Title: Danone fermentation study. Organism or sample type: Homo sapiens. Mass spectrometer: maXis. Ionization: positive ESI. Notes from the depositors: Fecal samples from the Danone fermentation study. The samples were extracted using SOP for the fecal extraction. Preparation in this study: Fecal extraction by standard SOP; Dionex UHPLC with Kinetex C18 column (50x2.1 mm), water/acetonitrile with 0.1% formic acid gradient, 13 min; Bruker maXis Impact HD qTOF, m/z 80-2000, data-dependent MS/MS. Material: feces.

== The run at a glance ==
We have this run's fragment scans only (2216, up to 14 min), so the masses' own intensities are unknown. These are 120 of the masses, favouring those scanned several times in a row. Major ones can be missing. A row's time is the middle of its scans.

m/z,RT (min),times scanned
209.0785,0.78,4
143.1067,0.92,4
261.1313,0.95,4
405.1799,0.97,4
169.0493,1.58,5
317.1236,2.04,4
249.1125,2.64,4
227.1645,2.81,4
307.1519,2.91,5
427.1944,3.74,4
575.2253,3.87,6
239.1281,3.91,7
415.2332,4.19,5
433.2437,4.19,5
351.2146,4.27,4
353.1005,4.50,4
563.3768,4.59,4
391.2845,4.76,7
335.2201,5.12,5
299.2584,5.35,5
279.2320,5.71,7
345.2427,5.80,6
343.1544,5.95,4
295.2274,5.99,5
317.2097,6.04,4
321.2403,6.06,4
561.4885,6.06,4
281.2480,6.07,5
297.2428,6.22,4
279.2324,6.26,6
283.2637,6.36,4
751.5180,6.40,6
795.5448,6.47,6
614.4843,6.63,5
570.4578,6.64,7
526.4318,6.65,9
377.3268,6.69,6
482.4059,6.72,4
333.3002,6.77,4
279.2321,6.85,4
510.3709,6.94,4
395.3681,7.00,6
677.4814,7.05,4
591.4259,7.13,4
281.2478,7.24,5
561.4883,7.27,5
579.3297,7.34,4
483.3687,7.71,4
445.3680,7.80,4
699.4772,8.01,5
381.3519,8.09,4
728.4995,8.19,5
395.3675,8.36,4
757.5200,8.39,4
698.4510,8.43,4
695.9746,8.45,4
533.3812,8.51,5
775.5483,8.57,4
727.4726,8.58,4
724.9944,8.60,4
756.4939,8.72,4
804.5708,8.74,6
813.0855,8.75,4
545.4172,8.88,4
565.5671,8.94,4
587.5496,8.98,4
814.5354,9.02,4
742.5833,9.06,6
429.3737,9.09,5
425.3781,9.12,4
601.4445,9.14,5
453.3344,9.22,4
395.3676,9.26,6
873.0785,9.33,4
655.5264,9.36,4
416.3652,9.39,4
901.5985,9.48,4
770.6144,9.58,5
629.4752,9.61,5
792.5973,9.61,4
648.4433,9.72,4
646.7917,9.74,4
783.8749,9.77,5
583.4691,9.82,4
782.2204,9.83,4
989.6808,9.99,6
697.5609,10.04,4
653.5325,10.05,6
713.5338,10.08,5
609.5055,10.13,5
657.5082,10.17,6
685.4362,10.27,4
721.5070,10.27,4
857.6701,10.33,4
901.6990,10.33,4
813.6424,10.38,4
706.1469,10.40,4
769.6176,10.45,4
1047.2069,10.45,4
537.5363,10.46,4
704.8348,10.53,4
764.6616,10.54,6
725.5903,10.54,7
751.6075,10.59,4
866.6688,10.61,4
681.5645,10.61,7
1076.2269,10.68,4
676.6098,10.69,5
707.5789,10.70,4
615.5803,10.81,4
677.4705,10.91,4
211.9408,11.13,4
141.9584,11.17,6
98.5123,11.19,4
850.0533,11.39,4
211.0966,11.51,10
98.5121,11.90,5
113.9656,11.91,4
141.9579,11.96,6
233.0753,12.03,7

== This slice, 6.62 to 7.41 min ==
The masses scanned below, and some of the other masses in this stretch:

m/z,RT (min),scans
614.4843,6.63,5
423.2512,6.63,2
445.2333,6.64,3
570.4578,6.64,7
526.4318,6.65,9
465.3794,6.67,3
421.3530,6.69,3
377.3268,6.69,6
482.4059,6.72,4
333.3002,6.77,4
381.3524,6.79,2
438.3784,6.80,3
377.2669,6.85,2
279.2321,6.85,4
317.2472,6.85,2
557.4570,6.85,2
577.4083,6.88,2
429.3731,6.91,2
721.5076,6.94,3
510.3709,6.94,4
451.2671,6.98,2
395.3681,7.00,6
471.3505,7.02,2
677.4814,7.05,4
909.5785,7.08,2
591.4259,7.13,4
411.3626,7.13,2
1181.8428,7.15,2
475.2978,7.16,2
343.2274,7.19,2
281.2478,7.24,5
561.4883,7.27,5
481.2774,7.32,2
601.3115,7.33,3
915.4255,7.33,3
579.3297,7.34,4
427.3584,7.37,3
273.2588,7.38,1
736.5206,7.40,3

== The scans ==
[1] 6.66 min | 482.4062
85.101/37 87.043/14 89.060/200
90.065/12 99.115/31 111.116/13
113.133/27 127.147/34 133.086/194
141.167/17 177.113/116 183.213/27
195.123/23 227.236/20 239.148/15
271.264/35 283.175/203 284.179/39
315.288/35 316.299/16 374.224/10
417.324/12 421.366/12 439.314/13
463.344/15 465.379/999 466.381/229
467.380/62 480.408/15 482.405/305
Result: Peaks explained: 465.379 C25H53O7+, 283.175 C12H27O7+. Ion C25H56NO7+, likely [M+NH4]+ of C25H52O7; structure open. (p = 0.90). Likely class: Organooxygen compounds.
Ranked candidates for C25H52O7 [M+NH4]+:
0.33 CCCCCCCCCCCCCOCCOCCOCCOCCOCCOCCO
0.15 CC(C)CCCCCCCCCCOCCOCCOCCOCCOCCOCCO
0.52 something else

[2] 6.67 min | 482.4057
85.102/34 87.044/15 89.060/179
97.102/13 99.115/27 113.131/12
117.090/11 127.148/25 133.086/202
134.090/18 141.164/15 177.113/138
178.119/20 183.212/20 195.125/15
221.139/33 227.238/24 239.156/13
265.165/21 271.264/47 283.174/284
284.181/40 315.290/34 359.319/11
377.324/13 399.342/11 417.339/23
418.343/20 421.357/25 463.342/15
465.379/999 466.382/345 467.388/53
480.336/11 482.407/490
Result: Ion C25H56NO7+, likely [M+NH4]+ of C25H52O7; structure open. (p = 0.90). Likely class: Organooxygen compounds.
Ranked candidates for C25H52O7 [M+NH4]+:
0.33 CCCCCCCCCCCCCOCCOCCOCCOCCOCCOCCO
0.15 CC(C)CCCCCCCCCCOCCOCCOCCOCCOCCOCCO
0.52 something else

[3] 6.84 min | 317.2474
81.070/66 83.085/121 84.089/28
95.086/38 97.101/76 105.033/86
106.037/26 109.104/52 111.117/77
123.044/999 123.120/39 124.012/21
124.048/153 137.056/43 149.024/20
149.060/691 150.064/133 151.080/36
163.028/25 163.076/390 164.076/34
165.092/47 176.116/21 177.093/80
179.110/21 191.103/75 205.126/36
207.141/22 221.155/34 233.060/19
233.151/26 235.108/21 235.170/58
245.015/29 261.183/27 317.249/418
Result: The ion is C21H33O2+. (p = 1.00)

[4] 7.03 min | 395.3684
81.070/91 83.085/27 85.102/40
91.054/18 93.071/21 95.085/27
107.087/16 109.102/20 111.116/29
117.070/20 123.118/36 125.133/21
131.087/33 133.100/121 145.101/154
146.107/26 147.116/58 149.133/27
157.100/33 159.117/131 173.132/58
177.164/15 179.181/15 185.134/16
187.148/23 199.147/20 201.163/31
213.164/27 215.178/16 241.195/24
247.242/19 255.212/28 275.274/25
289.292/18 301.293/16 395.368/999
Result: Tentative composition C29H47+. (p = 0.88).
Ranked candidates:
0.19 Ikshusterol, CCC(CCC(C)C1CCC2C3C(O)C=C4CC(O)CCC4(C)C3CCC12C)C(C)C as [M+H-2H2O]+
0.04 Stigmast-4-ene-3,6-diol, CCC(CCC(C)C1CCC2C3CC(O)C4=CC(O)CCC4(C)C3CCC12C)C(C)C as [M+H-2H2O]+
0.04 CCC(CCC(C)C1CCC2C3C=CC4=CC=CCC4(C)C3CCC12C)C(C)C as [M+H]+
0.73 something else

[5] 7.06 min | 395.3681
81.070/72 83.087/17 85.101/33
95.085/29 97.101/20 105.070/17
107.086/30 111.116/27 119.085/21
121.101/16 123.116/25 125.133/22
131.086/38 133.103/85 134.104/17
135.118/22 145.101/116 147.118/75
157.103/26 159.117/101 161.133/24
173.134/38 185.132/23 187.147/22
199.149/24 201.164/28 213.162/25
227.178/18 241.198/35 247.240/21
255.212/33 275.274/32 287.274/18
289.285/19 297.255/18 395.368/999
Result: Assigned ions: 159.117 C12H15+, 145.101 C11H13+. Tentative composition C29H47+. (p = 0.88).
Ranked candidates:
0.19 Ikshusterol, CCC(CCC(C)C1CCC2C3C(O)C=C4CC(O)CCC4(C)C3CCC12C)C(C)C as [M+H-2H2O]+
0.04 Stigmast-4-ene-3,6-diol, CCC(CCC(C)C1CCC2C3CC(O)C4=CC(O)CCC4(C)C3CCC12C)C(C)C as [M+H-2H2O]+
0.04 CCC(CCC(C)C1CCC2C3C=CC4=CC=CCC4(C)C3CCC12C)C(C)C as [M+H]+
0.73 something else

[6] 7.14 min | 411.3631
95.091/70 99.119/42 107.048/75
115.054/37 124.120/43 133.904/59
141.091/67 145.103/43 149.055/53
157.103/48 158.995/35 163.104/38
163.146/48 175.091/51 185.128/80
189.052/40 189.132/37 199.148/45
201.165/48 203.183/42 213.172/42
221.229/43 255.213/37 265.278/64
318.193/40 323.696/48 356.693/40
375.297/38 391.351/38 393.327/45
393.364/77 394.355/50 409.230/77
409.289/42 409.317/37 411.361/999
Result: Tentative composition C29H47O+. This scan alone may not settle the call.

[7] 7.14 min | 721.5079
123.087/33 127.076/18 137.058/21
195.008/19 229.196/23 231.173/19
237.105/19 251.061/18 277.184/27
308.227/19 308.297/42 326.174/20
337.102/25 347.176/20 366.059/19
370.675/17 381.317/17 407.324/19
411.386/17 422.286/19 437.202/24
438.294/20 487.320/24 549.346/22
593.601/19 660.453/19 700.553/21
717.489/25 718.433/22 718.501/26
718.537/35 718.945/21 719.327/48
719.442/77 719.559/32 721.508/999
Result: Tentative composition C36H74NaO12+. Another ion of the same compound would help confirm this.

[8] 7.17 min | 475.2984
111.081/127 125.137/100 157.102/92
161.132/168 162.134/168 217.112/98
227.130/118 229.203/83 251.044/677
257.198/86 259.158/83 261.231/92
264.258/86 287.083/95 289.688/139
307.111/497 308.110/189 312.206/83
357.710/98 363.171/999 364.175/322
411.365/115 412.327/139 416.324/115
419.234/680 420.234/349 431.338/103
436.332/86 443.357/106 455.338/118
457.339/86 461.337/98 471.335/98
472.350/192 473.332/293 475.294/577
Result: Fragments with one fitting formula: 161.132 C12H17+, 111.081 C7H11O+. Formula candidates: C23H49NaO4PS+ 0.12. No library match.

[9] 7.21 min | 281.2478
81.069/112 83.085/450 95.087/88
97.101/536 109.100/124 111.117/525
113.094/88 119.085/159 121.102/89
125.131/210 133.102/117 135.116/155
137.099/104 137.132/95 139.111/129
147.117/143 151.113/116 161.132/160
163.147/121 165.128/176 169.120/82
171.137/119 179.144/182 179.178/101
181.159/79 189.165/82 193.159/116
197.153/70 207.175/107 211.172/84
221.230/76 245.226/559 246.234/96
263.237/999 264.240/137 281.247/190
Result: Losses from the precursor: H2O to 263.237, 2 H2O to 245.226. Assigned ions: 263.237 C18H31O+, 245.226 C18H29+, 111.117 C8H15+, 97.101 C7H13+. Ion C18H33O2+, likely [M+H]+ of C18H32O2; structure open. (p = 0.82) Likely class: Fatty Acyls.

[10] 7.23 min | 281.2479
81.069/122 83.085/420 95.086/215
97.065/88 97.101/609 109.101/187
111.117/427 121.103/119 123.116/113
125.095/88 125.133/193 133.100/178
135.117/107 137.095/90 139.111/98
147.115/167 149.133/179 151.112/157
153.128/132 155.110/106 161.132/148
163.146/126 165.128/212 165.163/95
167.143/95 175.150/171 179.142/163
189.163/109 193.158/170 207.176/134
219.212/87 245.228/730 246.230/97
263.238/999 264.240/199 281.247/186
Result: Losses from the precursor: H2O to 263.238, 2 H2O to 245.228. Ion C18H33O2+, likely [M+H]+ of C18H32O2; structure open. (p = 0.84)

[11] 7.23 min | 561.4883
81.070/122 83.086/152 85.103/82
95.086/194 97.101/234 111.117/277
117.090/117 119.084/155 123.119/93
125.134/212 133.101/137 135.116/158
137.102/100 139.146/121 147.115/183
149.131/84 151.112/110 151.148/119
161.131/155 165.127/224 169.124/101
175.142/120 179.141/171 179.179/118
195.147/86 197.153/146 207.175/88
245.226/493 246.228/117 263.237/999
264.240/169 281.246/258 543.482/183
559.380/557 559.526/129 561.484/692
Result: Comes out with scan 9, and together they fit one molecule, C18H32O2, as [M+H]+ there and [2M+H]+ here. Going by this scan only: Fragments with one fitting formula: 133.101 C10H13+, 111.117 C8H15+, 97.101 C7H13+, 95.086 C7H11+, 83.086 C6H11+. No confident formula. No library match.

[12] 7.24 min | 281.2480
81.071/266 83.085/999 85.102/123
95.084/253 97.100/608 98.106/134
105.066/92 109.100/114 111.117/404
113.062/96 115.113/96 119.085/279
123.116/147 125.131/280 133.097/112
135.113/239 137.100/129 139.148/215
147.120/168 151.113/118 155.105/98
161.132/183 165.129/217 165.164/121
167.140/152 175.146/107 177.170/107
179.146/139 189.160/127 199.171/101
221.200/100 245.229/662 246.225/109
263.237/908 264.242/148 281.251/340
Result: Losses from the precursor: H2O to 263.237. The ion is C18H33O2+. This scan alone may not settle the call.

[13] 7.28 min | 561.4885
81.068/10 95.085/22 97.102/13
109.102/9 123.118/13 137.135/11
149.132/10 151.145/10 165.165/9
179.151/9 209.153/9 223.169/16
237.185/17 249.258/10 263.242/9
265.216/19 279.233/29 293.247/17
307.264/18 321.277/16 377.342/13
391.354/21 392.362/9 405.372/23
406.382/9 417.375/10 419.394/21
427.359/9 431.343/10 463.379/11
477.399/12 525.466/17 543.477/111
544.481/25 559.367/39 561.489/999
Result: Comes out with scan 9, and together they fit one molecule, C18H32O2, as [M+H]+ there and [2M+H]+ here. The ion is then C36H65O4+.

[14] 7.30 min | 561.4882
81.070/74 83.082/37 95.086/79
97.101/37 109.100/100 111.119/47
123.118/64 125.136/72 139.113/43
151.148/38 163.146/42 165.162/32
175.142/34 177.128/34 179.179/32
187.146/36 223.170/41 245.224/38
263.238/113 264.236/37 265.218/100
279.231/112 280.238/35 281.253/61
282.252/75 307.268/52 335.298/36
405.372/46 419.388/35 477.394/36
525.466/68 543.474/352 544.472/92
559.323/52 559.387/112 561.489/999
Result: Appears at about the same time as scan 9, and the two masses fit one molecule, C18H32O2, as [M+H]+ there and [2M+H]+ here. So this ion is probably C36H65O4+.

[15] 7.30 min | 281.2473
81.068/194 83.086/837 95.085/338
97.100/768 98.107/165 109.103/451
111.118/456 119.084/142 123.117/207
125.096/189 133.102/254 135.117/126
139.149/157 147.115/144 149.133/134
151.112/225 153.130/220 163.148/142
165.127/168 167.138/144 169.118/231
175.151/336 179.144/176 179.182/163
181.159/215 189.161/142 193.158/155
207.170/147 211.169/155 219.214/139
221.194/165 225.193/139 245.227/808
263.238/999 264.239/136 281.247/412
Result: Losses from the precursor: H2O to 263.238. Ion C18H33O2+, likely [M+H]+ of C18H32O2; structure open. (p = 0.82) Likely class: Fatty Acyls.

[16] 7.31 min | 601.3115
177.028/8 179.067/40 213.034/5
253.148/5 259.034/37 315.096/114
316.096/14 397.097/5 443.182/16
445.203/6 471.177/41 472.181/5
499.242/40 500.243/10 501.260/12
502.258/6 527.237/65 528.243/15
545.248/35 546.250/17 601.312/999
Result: Losses from the precursor: C4H8 to 545.248. Assigned product ions: 545.248 C24H43NaO10P+, 527.237 C24H41NaO9P+, 499.242 C23H41NaO8P+, 471.177 C20H33NaO9P+, 315.096 C12H21NaO6P+, 259.034 C8H13NaO6P+. Ion C28H51NaO10P+, likely [M+Na]+ of C28H51O10P; structure open. (p = 0.84)

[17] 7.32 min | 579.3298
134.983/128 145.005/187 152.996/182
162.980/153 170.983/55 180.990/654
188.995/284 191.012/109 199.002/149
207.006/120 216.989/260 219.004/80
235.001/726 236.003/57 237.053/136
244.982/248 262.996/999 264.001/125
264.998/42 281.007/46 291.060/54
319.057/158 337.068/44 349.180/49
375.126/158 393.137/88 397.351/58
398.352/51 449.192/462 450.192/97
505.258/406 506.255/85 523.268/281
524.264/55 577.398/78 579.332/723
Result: Comes out with scan 16, and the two masses fit one molecule, C28H51O10P, as [M+Na]+ there and [M+H]+ here. That would make the ion C28H52O10P+.

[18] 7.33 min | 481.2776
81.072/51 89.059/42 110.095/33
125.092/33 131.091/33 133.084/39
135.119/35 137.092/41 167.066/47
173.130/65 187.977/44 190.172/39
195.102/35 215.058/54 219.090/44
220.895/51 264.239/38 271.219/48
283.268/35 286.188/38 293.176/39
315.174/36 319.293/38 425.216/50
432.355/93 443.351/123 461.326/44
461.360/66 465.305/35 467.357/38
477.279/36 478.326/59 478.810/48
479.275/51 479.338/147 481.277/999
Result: Losses from the precursor: C4H8 to 425.216. The ion is C24H42NaO8+. Another ion of the same compound would help confirm this.

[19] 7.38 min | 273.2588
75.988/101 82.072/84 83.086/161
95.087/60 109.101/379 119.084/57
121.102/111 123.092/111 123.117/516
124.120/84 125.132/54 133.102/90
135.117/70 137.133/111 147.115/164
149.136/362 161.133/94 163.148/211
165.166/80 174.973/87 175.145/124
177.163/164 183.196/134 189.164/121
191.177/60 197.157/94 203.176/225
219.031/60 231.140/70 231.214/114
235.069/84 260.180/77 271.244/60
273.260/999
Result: Fragments with one fitting formula: 163.148 C12H19+, 123.117 C9H15+, 121.102 C9H13+, 109.101 C8H13+, 83.086 C6H11+. No confident formula. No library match.

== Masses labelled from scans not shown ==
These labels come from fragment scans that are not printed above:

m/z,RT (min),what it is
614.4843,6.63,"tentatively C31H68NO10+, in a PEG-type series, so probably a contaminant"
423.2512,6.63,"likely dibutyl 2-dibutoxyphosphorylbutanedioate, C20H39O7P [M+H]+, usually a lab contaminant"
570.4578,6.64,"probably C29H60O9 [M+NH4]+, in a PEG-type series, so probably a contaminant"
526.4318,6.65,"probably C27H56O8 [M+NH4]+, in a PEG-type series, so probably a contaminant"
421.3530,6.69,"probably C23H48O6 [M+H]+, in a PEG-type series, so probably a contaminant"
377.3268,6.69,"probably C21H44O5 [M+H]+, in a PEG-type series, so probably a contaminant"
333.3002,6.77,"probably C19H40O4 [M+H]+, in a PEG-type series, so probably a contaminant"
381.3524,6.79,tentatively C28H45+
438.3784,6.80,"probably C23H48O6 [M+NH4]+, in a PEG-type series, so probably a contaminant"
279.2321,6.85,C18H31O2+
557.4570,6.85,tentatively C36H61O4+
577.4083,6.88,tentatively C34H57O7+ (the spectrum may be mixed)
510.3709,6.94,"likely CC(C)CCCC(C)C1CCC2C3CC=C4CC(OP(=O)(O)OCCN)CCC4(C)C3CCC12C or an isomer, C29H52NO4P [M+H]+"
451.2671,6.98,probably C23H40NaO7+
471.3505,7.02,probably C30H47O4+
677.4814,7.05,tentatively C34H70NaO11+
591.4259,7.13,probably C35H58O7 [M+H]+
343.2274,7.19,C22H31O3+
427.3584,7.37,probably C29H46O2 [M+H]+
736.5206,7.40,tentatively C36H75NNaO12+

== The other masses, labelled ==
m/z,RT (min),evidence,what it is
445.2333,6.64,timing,"probably [M+Na]+ of the molecule that gives 423.2512 (likely dibutyl 2-dibutoxyphosphorylbutanedioate), usually a lab contaminant"
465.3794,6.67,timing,"probably [M+H]+ of the molecule that gives 482.4059 (C25H52O7), in a PEG-type series, so probably a contaminant"
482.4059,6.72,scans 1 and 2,"probably C25H52O7 [M+NH4]+, in a PEG-type series, so probably a contaminant"
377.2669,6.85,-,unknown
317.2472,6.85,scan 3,C21H33O2+
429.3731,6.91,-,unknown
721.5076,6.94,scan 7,tentatively C36H74NaO12+
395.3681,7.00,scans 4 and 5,tentatively C29H47+
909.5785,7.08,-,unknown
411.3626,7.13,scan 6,tentatively C29H47O+
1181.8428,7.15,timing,probably [2M+H]+ of the molecule that gives 591.4259 (C35H58O7)
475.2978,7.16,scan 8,unknown
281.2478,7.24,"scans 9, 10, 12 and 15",probably C18H32O2 [M+H]+
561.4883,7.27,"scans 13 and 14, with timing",probably [2M+H]+ of the molecule that gives 281.2478 (C18H32O2)
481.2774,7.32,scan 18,probably C24H42NaO8+
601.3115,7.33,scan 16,probably C28H51O10P [M+Na]+
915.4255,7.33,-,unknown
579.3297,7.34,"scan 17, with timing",probably [M+H]+ of the molecule that gives 601.3115 (C28H51O10P)
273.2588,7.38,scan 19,unknown

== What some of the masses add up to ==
- At 6.63 min, 2 masses probably come from one molecule, likely dibutyl 2-dibutoxyphosphorylbutanedioate (C20H39O7P), usually a lab contaminant: 423.2512 [M+H]+ and 445.2333 [M+Na]+.
- At 6.72 min, 2 masses probably come from one molecule, C25H52O7, in a PEG-type series, so probably a contaminant: 482.4059 [M+NH4]+ and 465.3794 [M+H]+.
- At 7.13 min, 2 masses probably come from one molecule, C35H58O7: 591.4259 [M+H]+ and 1181.8428 [2M+H]+.
- At 7.24 min, 2 masses probably come from one molecule, C18H32O2: 281.2478 [M+H]+ and 561.4883 [2M+H]+.
- At 7.33 min, 2 masses probably come from one molecule, C28H51O10P: 601.3115 [M+Na]+ and 579.3297 [M+H]+.